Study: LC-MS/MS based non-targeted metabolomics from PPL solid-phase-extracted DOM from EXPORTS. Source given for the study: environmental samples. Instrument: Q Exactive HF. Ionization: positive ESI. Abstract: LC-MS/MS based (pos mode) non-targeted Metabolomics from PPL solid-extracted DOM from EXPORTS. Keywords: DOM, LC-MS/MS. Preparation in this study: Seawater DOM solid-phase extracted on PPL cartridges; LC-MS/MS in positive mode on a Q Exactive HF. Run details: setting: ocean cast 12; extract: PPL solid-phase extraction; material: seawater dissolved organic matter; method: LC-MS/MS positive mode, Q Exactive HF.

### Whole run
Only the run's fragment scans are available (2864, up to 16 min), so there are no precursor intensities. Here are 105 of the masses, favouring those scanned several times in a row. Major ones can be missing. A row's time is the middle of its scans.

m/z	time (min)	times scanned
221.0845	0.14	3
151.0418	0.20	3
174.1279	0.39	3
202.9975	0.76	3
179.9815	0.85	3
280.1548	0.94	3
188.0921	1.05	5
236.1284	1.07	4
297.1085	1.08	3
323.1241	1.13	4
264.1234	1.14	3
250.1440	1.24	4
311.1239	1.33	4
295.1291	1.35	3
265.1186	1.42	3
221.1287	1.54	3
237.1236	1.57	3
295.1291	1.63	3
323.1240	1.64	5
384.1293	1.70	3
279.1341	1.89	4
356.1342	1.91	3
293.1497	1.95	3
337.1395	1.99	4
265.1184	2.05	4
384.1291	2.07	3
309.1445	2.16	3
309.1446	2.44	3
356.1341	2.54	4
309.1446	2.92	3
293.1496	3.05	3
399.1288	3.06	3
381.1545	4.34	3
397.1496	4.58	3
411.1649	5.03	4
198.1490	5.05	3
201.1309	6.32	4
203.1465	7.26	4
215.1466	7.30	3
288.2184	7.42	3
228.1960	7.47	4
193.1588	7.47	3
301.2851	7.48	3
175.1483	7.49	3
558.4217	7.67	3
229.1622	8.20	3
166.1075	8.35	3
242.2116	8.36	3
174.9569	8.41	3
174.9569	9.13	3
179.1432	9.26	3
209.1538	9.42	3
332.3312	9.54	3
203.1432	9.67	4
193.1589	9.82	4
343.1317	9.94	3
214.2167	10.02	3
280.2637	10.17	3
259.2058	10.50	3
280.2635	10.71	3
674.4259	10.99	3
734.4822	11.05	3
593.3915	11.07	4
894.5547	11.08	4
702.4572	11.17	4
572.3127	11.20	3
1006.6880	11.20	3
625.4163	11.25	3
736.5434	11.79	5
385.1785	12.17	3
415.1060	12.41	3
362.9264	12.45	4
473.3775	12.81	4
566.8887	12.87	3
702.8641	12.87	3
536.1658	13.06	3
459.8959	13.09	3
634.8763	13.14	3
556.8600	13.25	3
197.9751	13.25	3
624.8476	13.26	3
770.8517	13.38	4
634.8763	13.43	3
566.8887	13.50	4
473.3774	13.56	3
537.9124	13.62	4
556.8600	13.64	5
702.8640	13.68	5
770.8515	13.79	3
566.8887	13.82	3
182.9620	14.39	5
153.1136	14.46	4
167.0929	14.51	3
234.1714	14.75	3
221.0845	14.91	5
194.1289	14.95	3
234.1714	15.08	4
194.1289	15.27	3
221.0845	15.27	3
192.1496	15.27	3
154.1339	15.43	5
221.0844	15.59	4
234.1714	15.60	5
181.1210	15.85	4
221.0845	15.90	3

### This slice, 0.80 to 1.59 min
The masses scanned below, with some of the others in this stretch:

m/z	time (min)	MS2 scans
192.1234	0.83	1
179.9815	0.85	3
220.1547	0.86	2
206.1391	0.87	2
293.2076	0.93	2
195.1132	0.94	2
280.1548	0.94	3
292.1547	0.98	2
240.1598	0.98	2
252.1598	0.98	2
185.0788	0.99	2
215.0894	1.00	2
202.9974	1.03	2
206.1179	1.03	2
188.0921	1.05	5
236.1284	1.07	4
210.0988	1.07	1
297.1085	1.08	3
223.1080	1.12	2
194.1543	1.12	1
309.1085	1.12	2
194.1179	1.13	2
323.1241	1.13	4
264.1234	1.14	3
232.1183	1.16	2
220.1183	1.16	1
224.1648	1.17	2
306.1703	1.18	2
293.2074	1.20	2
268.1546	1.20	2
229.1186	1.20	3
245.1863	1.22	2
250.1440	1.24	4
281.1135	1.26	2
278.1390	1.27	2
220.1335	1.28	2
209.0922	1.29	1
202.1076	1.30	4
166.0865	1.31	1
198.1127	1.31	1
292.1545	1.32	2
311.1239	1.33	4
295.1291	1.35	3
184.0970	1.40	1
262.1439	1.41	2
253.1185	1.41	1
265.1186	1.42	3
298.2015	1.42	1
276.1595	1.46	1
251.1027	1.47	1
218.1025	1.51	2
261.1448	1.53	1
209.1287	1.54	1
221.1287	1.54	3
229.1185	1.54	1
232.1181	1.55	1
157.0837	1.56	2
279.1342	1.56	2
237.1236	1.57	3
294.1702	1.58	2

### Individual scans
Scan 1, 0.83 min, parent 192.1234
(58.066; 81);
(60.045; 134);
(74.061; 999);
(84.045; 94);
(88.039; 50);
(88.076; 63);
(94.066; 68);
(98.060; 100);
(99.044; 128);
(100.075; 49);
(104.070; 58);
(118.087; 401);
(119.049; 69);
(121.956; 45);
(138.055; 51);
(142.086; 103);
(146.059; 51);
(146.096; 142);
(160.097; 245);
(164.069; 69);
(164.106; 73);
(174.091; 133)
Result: The ion is C8H18NO4+.
Peak formulas, by exact mass:
58.066 C3H8N+
60.045 C2H6NO+
74.061 C3H8NO+
84.045 C4H6NO+
88.039 C3H6NO2+
88.076 C4H10NO+
94.066 C6H8N+
98.060 C5H8NO+
99.044 C5H7O2+
100.075 C5H10NO+
104.070 C4H10NO2+
118.087 C5H12NO2+
142.086 C7H12NO2+
160.097 C7H14NO3+
Structure candidates for C8H17NO4 [M+H]+, most likely first:
5-amino-4,6-dimethoxy-2-methyloxan-3-ol, COC1OC(C)C(O)C(OC)C1N 9%
4-amino-2-methoxy-4,6-dimethyloxane-3,5-diol, COC1OC(C)C(O)C(C)(N)C1O (in silico) 7%
5-amino-2,3-dimethoxy-6-methyloxan-4-ol, COC1OC(C)C(N)C(O)C1OC 6%
2-methoxy-6-methyl-4-(methylamino)oxane-3,5-diol, CNC1C(O)C(C)OC(OC)C1O (in silico) 3%
none of these 75%

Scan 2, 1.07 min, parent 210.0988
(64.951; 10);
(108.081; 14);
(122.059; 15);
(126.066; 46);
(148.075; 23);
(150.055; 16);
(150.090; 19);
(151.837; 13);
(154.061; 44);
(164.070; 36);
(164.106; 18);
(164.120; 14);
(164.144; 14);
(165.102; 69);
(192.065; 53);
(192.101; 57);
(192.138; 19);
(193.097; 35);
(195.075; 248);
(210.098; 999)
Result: C8H12N5O2+; most likely C8H11N5O2 as [M+H]+. No structure assigned.
Peak formulas, by exact mass:
126.066 C5H8N3O+
154.061 C6H8N3O2+
164.070 C7H8N4O+•
165.102 C7H11N5+•
192.065 C8H8N4O2+•
193.097 C8H11N5O+•
195.075 C7H9N5O2+•
210.098 C8H12N5O2+ (precursor)
Structure candidates for C8H11N5O2 [M+H]+, most likely first:
8-hydroxy-6-imino-1,3,9-trimethylpurin-2-one, Cn1c(=N)c2nc(O)n(C)c2n(C)c1=O 8%
2-amino-6-methoxy-7,9-dimethylpurin-8-one, COc1nc(N)nc2c1n(C)c(=O)n2C 6%
8-Aminocaffeine, Cn1c(=O)c2c(nc(N)n2C)n(C)c1=O 4%
Cn1c(=O)c2c(nc(O)n2C)n(C)c1=N (in silico) 3%
none of these 79%

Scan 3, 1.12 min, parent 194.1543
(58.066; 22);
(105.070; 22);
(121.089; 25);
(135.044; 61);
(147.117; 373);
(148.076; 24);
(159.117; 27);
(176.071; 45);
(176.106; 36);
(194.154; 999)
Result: The ion is C12H20NO+.
Peak formulas, by exact mass:
58.066 C3H8N+
105.070 C8H9+
147.117 C11H15+
159.117 C12H15+
194.154 C12H20NO+ (precursor)

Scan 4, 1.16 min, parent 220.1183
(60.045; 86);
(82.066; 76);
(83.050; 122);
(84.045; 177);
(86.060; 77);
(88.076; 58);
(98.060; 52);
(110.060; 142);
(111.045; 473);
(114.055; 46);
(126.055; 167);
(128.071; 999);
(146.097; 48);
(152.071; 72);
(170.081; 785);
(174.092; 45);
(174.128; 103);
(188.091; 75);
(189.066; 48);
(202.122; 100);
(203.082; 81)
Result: C9H18NO5+; most likely C9H17NO5 as [M+H]+. No structure assigned. Class: Organooxygen compounds.
Peak formulas, by exact mass:
60.045 C2H6NO+
82.066 C5H8N+
83.050 C5H7O+
84.045 C4H6NO+
86.060 C4H8NO+
88.076 C4H10NO+
98.060 C5H8NO+
110.060 C6H8NO+
111.045 C6H7O2+
114.055 C5H8NO2+
126.055 C6H8NO2+
128.071 C6H10NO2+
152.071 C8H10NO2+
170.081 C8H12NO3+

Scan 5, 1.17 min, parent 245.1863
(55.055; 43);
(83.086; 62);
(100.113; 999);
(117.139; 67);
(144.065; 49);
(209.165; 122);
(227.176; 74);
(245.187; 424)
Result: C12H25N2O3+; most likely C12H24N2O3 as [M+H]+. No structure assigned.
Peak formulas, by exact mass:
55.055 C4H7+
83.086 C6H11+
100.113 C6H14N+
117.139 C6H17N2+
144.065 C6H10NO3+
209.165 C12H21N2O+
227.176 C12H23N2O2+
245.187 C12H25N2O3+ (precursor)
Structure candidates for C12H24N2O3 [M+H]+, most likely first:
6-(6-aminohexylamino)-6-oxohexanoic acid, NCCCCCCNC(=O)CCCCC(=O)O (in silico) 22%
none of these 78%

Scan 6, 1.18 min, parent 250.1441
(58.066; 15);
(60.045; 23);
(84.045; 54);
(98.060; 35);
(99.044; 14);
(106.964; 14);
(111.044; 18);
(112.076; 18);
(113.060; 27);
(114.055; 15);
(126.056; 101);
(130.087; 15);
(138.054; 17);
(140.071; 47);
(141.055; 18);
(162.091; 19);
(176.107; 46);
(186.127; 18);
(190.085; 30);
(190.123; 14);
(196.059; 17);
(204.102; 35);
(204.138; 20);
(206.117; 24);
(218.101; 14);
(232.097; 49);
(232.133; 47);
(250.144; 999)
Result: The ion is C14H20NO3+.
Peak formulas, by exact mass:
58.066 C3H8N+
60.045 C2H6NO+
84.045 C4H6NO+
98.060 C5H8NO+
99.044 C5H7O2+
111.044 C6H7O2+
112.076 C6H10NO+
113.060 C6H9O2+
114.055 C5H8NO2+
126.056 C6H8NO2+
130.087 C6H12NO2+
138.054 C7H8NO2+
140.071 C7H10NO2+
141.055 C7H9O3+
162.091 C10H12NO+
176.107 C11H14NO+
190.123 C12H16NO+
204.102 C12H14NO2+
204.138 C13H18NO+
232.133 C14H18NO2+
250.144 C14H20NO3+ (precursor)

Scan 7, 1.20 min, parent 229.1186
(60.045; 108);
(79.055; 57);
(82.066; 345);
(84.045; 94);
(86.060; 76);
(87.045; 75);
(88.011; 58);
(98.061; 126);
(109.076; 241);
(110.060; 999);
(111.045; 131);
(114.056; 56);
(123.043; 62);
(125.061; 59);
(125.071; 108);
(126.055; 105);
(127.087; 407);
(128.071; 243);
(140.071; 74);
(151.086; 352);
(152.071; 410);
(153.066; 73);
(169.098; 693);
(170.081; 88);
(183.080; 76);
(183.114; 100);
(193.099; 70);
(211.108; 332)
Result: The ion is C10H17N2O4+.
Peak formulas, by exact mass:
60.045 C2H6NO+
79.055 C6H7+
82.066 C5H8N+
84.045 C4H6NO+
86.060 C4H8NO+
87.045 C4H7O2+
98.061 C5H8NO+
109.076 C6H9N2+
110.060 C6H8NO+
111.045 C6H7O2+
114.056 C5H8NO2+
125.061 C7H9O2+
125.071 C6H9N2O+
126.055 C6H8NO2+
127.087 C6H11N2O+
128.071 C6H10NO2+
140.071 C7H10NO2+
151.086 C8H11N2O+
152.071 C8H10NO2+
153.066 C7H9N2O2+
169.098 C8H13N2O2+
183.114 C9H15N2O2+
193.099 C10H13N2O2+
211.108 C10H15N2O3+
Structure candidates for C10H18N2O5 [M+H-H2O]+, most likely first:
CC(=O)NC1C(O)OC(C)C(O)C1NC(C)=O 5%
2,4-diacetamido-2,4,6-trideoxy-altrose, CC(=O)NC1C(C)OC(O)C(NC(C)=O)C1O 5%
none of these 90%

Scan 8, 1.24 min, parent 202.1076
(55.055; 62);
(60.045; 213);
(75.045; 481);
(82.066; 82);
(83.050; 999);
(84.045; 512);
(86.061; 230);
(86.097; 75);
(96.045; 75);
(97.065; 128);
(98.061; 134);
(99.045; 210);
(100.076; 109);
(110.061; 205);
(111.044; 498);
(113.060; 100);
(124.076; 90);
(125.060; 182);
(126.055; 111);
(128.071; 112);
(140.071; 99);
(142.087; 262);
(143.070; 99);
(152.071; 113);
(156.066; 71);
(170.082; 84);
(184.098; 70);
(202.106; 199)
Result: The ion is C9H16NO4+.
Peak formulas, by exact mass:
55.055 C4H7+
60.045 C2H6NO+
75.045 C3H7O2+
82.066 C5H8N+
83.050 C5H7O+
84.045 C4H6NO+
86.061 C4H8NO+
86.097 C5H12N+
96.045 C5H6NO+
97.065 C6H9O+
98.061 C5H8NO+
99.045 C5H7O2+
100.076 C5H10NO+
110.061 C6H8NO+
111.044 C6H7O2+
113.060 C6H9O2+
124.076 C7H10NO+
125.060 C7H9O2+
126.055 C6H8NO2+
128.071 C6H10NO2+
140.071 C7H10NO2+
142.087 C7H12NO2+
143.070 C7H11O3+
152.071 C8H10NO2+
156.066 C7H10NO3+
170.082 C8H12NO3+
184.098 C9H14NO3+
202.106 C9H16NO4+ (precursor)

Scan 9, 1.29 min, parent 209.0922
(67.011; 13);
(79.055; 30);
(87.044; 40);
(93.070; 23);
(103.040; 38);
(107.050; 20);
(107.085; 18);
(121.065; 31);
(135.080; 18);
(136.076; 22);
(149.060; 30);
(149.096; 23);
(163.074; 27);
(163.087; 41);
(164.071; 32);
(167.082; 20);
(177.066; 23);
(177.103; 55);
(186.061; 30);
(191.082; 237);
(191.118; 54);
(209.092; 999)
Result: The ion is C10H13N2O3+.
Peak formulas, by exact mass:
79.055 C6H7+
87.044 C4H7O2+
93.070 C7H9+
103.040 C4H7O3+
107.050 C7H7O+
107.085 C8H11+
121.065 C8H9O+
135.080 C9H11O+
136.076 C8H10NO+
149.060 C9H9O2+
163.087 C9H11N2O+
164.071 C9H10NO2+
167.082 C8H11N2O2+
177.066 C9H9N2O2+
191.082 C10H11N2O2+
209.092 C10H13N2O3+ (precursor)
Structure candidates for C10H12N2O3 [M+H]+, most likely first:
Allobarbital, C=CCC1(CC=C)C(=O)NC(=O)NC1=O 37%
none of these 63%

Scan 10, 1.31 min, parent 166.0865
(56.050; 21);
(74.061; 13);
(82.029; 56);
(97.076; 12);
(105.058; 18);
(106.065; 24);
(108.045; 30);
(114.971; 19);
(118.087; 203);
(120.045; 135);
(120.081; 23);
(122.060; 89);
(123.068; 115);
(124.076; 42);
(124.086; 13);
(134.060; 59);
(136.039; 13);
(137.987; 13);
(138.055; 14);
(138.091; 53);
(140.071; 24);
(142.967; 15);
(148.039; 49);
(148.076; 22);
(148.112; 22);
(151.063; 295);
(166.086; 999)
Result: The ion is C9H12NO2+.
Peak formulas, by exact mass:
56.050 C3H6N+
74.061 C3H8NO+
82.029 C4H4NO+
106.065 C7H8N+
108.045 C6H6NO+
120.045 C7H6NO+
120.081 C8H10N+
122.060 C7H8NO+
123.068 C7H9NO+•
124.076 C7H10NO+
134.060 C8H8NO+
136.039 C7H6NO2+
138.055 C7H8NO2+
138.091 C8H12NO+
140.071 C7H10NO2+
148.076 C9H10NO+
151.063 C8H9NO2+•
166.086 C9H12NO2+ (precursor)

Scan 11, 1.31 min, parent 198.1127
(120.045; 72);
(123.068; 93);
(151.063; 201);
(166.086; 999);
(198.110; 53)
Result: C10H16NO3+; most likely C10H15NO3 as [M+H]+. No structure assigned.
Peak formulas, by exact mass:
120.045 C7H6NO+
151.063 C8H9NO2+•
166.086 C9H12NO2+

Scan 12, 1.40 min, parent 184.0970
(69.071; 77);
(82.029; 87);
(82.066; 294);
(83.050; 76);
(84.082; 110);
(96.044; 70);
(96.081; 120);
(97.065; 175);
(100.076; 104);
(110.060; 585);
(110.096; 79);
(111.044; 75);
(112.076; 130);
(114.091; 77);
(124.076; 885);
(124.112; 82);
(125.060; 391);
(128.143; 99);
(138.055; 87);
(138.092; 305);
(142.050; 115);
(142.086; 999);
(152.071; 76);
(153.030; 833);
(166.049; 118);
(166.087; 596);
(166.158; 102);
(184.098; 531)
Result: The ion is C9H14NO3+.
Peak formulas, by exact mass:
69.071 C5H9+
82.029 C4H4NO+
82.066 C5H8N+
83.050 C5H7O+
84.082 C5H10N+
96.044 C5H6NO+
96.081 C6H10N+
97.065 C6H9O+
100.076 C5H10NO+
110.060 C6H8NO+
110.096 C7H12N+
111.044 C6H7O2+
112.076 C6H10NO+
114.091 C6H12NO+
124.076 C7H10NO+
125.060 C7H9O2+
138.055 C7H8NO2+
138.092 C8H12NO+
142.050 C6H8NO3+
142.086 C7H12NO2+
152.071 C8H10NO2+
166.087 C9H12NO2+
184.098 C9H14NO3+ (precursor)

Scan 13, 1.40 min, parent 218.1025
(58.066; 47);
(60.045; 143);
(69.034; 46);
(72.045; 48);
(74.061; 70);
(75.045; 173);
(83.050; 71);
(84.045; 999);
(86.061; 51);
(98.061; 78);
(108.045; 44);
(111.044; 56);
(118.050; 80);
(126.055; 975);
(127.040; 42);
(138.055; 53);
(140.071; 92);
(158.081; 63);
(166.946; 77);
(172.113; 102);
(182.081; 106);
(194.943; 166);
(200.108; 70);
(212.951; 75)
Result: The ion is C9H16NO5+.
Peak formulas, by exact mass:
58.066 C3H8N+
60.045 C2H6NO+
69.034 C4H5O+
72.045 C3H6NO+
74.061 C3H8NO+
75.045 C3H7O2+
83.050 C5H7O+
84.045 C4H6NO+
86.061 C4H8NO+
98.061 C5H8NO+
108.045 C6H6NO+
111.044 C6H7O2+
118.050 C4H8NO3+
126.055 C6H8NO2+
127.040 C6H7O3+
138.055 C7H8NO2+
140.071 C7H10NO2+
158.081 C7H12NO3+
182.081 C9H12NO3+
Structure candidates for C9H17NO6 [M+H-H2O]+, most likely first:
COCC1OC(O)C(NC(C)=O)C(O)C1O 16%
COC1C(CO)OC(O)C(NC(C)=O)C1O 5%
COC1C(O)C(CO)OC(O)C1NC(C)=O 3%
none of these 76%

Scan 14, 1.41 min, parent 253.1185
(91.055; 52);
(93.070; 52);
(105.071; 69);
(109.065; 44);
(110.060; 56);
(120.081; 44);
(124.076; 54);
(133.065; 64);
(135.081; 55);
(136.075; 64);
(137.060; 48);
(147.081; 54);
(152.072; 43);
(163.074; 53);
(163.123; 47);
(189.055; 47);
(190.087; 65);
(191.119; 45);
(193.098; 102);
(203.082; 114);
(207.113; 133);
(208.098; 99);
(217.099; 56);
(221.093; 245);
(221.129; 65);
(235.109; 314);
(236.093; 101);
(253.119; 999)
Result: The ion is C12H17N2O4+.
Peak formulas, by exact mass:
91.055 C7H7+
93.070 C7H9+
105.071 C8H9+
109.065 C7H9O+
110.060 C6H8NO+
120.081 C8H10N+
124.076 C7H10NO+
133.065 C9H9O+
135.081 C9H11O+
137.060 C8H9O2+
147.081 C10H11O+
152.072 C8H10NO2+
163.123 C10H15N2+
189.055 C11H9O3+
190.087 C11H12NO2+
191.119 C11H15N2O+
193.098 C10H13N2O2+
203.082 C11H11N2O2+
207.113 C11H15N2O2+
208.098 C11H14NO3+
221.093 C11H13N2O3+
235.109 C12H15N2O3+
236.093 C12H14NO4+
253.119 C12H17N2O4+ (precursor)

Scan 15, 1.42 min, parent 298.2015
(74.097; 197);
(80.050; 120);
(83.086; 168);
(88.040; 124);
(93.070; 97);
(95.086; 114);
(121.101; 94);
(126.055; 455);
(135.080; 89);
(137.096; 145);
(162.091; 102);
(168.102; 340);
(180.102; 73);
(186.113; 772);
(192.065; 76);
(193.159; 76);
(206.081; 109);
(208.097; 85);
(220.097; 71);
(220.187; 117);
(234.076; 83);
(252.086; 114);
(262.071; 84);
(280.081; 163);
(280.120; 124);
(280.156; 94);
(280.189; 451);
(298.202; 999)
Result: The ion is C16H28NO4+.
Peak formulas, by exact mass:
74.097 C4H12N+
80.050 C5H6N+
83.086 C6H11+
88.040 C3H6NO2+
93.070 C7H9+
95.086 C7H11+
121.101 C9H13+
126.055 C6H8NO2+
135.080 C9H11O+
137.096 C9H13O+
162.091 C10H12NO+
168.102 C9H14NO2+
180.102 C10H14NO2+
186.113 C9H16NO3+
193.159 C13H21O+
298.202 C16H28NO4+ (precursor)

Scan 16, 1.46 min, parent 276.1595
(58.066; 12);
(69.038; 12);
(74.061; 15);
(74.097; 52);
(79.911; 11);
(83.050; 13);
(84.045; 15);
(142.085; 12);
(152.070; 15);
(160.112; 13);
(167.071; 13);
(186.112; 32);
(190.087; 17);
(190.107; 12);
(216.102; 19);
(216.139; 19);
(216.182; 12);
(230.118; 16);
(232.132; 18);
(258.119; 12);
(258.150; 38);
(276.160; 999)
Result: The ion is C16H22NO3+.
Peak formulas, by exact mass:
58.066 C3H8N+
74.061 C3H8NO+
74.097 C4H12N+
83.050 C5H7O+
84.045 C4H6NO+
152.070 C8H10NO2+
160.112 C11H14N+
167.071 C9H11O3+
186.112 C9H16NO3+
190.087 C11H12NO2+
216.139 C14H18NO+
230.118 C14H16NO2+
258.150 C16H20NO2+
276.160 C16H22NO3+ (precursor)

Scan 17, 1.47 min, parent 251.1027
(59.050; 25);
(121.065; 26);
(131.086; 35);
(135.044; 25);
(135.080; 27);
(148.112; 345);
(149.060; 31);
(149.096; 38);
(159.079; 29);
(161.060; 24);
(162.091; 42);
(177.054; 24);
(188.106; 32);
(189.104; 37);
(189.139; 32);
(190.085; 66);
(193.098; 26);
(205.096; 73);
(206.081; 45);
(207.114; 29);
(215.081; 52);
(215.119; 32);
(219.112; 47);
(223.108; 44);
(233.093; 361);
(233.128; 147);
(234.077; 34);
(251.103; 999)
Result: The ion is C12H15N2O4+.
Peak formulas, by exact mass:
59.050 C3H7O+
121.065 C8H9O+
131.086 C10H11+
135.044 C8H7O2+
135.080 C9H11O+
148.112 C10H14N+
149.060 C9H9O2+
149.096 C10H13O+
161.060 C10H9O2+
162.091 C10H12NO+
193.098 C10H13N2O2+
207.114 C11H15N2O2+
223.108 C11H15N2O3+
233.093 C12H13N2O3+
234.077 C12H12NO4+
251.103 C12H15N2O4+ (precursor)

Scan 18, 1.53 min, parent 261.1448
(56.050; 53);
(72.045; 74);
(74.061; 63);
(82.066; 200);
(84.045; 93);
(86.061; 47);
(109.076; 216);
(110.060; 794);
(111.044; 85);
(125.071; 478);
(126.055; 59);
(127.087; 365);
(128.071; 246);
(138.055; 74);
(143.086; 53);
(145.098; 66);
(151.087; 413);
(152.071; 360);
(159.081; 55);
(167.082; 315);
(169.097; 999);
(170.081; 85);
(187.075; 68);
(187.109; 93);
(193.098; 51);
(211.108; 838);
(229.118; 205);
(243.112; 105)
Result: C11H21N2O5+; most likely C11H20N2O5 as [M+H]+. No structure assigned. Class: Organooxygen compounds.
Peak formulas, by exact mass:
56.050 C3H6N+
72.045 C3H6NO+
74.061 C3H8NO+
82.066 C5H8N+
84.045 C4H6NO+
86.061 C4H8NO+
109.076 C6H9N2+
110.060 C6H8NO+
111.044 C6H7O2+
125.071 C6H9N2O+
126.055 C6H8NO2+
127.087 C6H11N2O+
128.071 C6H10NO2+
138.055 C7H8NO2+
145.098 C6H13N2O2+
151.087 C8H11N2O+
152.071 C8H10NO2+
167.082 C8H11N2O2+
169.097 C8H13N2O2+
170.081 C8H12NO3+
187.109 C8H15N2O3+
193.098 C10H13N2O2+
211.108 C10H15N2O3+

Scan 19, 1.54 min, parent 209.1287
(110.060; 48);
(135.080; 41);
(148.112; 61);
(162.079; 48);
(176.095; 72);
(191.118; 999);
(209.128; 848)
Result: The ion is C11H17N2O2+.
Peak formulas, by exact mass:
110.060 C6H8NO+
135.080 C9H11O+
148.112 C10H14N+
191.118 C11H15N2O+
209.128 C11H17N2O2+ (precursor)

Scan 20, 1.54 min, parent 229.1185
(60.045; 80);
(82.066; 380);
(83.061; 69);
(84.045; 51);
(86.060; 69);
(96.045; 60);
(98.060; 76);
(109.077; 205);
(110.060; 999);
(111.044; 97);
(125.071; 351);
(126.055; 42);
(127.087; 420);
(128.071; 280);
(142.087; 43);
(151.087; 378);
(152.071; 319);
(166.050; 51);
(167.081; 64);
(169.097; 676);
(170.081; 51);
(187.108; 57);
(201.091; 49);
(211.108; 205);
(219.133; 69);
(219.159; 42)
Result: The ion is C10H17N2O4+.
Peak formulas, by exact mass:
60.045 C2H6NO+
82.066 C5H8N+
83.061 C4H7N2+
84.045 C4H6NO+
86.060 C4H8NO+
96.045 C5H6NO+
98.060 C5H8NO+
109.077 C6H9N2+
110.060 C6H8NO+
111.044 C6H7O2+
125.071 C6H9N2O+
126.055 C6H8NO2+
127.087 C6H11N2O+
128.071 C6H10NO2+
142.087 C7H12NO2+
151.087 C8H11N2O+
152.071 C8H10NO2+
166.050 C8H8NO3+
167.081 C8H11N2O2+
169.097 C8H13N2O2+
170.081 C8H12NO3+
187.108 C8H15N2O3+
211.108 C10H15N2O3+

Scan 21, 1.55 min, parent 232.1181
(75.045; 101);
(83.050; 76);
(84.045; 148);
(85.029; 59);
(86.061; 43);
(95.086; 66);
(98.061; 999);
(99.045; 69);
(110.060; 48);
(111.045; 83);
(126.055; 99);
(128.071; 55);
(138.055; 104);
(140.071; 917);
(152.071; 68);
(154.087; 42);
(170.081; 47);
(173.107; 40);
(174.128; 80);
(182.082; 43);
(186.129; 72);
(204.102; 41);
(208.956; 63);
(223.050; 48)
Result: The ion is C10H18NO5+.
Peak formulas, by exact mass:
75.045 C3H7O2+
83.050 C5H7O+
84.045 C4H6NO+
85.029 C4H5O2+
86.061 C4H8NO+
95.086 C7H11+
98.061 C5H8NO+
99.045 C5H7O2+
110.060 C6H8NO+
111.045 C6H7O2+
126.055 C6H8NO2+
128.071 C6H10NO2+
138.055 C7H8NO2+
140.071 C7H10NO2+
152.071 C8H10NO2+
154.087 C8H12NO2+
170.081 C8H12NO3+
182.082 C9H12NO3+

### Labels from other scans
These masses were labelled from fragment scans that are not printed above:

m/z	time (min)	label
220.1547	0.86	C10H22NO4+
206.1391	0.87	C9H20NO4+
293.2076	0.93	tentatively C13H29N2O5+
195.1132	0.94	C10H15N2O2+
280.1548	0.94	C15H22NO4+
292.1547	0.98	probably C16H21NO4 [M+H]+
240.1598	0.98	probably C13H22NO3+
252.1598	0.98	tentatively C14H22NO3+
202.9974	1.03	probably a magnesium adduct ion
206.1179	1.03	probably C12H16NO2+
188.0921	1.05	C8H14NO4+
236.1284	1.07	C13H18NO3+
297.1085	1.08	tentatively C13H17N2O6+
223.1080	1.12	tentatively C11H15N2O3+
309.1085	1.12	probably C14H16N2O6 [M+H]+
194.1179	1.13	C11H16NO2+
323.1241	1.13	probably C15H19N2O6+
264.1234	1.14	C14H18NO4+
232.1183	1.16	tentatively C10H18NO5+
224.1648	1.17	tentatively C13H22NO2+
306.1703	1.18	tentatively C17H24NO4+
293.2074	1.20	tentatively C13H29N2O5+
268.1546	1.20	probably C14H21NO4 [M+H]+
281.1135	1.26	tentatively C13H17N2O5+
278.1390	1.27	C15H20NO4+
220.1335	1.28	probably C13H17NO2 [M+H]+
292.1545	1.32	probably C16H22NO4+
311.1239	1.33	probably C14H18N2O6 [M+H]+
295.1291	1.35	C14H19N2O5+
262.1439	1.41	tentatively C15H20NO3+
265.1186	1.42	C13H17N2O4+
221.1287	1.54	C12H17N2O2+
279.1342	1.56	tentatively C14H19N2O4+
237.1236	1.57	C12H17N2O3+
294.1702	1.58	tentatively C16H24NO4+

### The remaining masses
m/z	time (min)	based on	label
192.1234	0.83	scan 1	C8H18NO4+
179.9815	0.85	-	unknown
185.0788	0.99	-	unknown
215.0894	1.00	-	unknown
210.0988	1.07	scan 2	probably C8H11N5O2 [M+H]+
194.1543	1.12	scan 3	C12H20NO+
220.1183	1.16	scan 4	probably C9H17NO5 [M+H]+
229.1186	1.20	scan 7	C10H17N2O4+
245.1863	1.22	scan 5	probably C12H24N2O3 [M+H]+
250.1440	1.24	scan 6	C14H20NO3+
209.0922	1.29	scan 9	C10H13N2O3+
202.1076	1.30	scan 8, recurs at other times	C9H16NO4+ (perhaps background, or a peak's tail)
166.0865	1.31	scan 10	C9H12NO2+
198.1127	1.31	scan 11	probably C10H15NO3 [M+H]+
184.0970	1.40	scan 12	C9H14NO3+
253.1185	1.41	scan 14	C12H17N2O4+
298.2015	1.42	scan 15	C16H28NO4+
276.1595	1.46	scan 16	C16H22NO3+
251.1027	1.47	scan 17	C12H15N2O4+
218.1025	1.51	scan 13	C9H16NO5+
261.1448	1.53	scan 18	probably C11H20N2O5 [M+H]+
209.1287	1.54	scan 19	C11H17N2O2+
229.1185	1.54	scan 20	C10H17N2O4+
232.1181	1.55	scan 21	C10H18NO5+
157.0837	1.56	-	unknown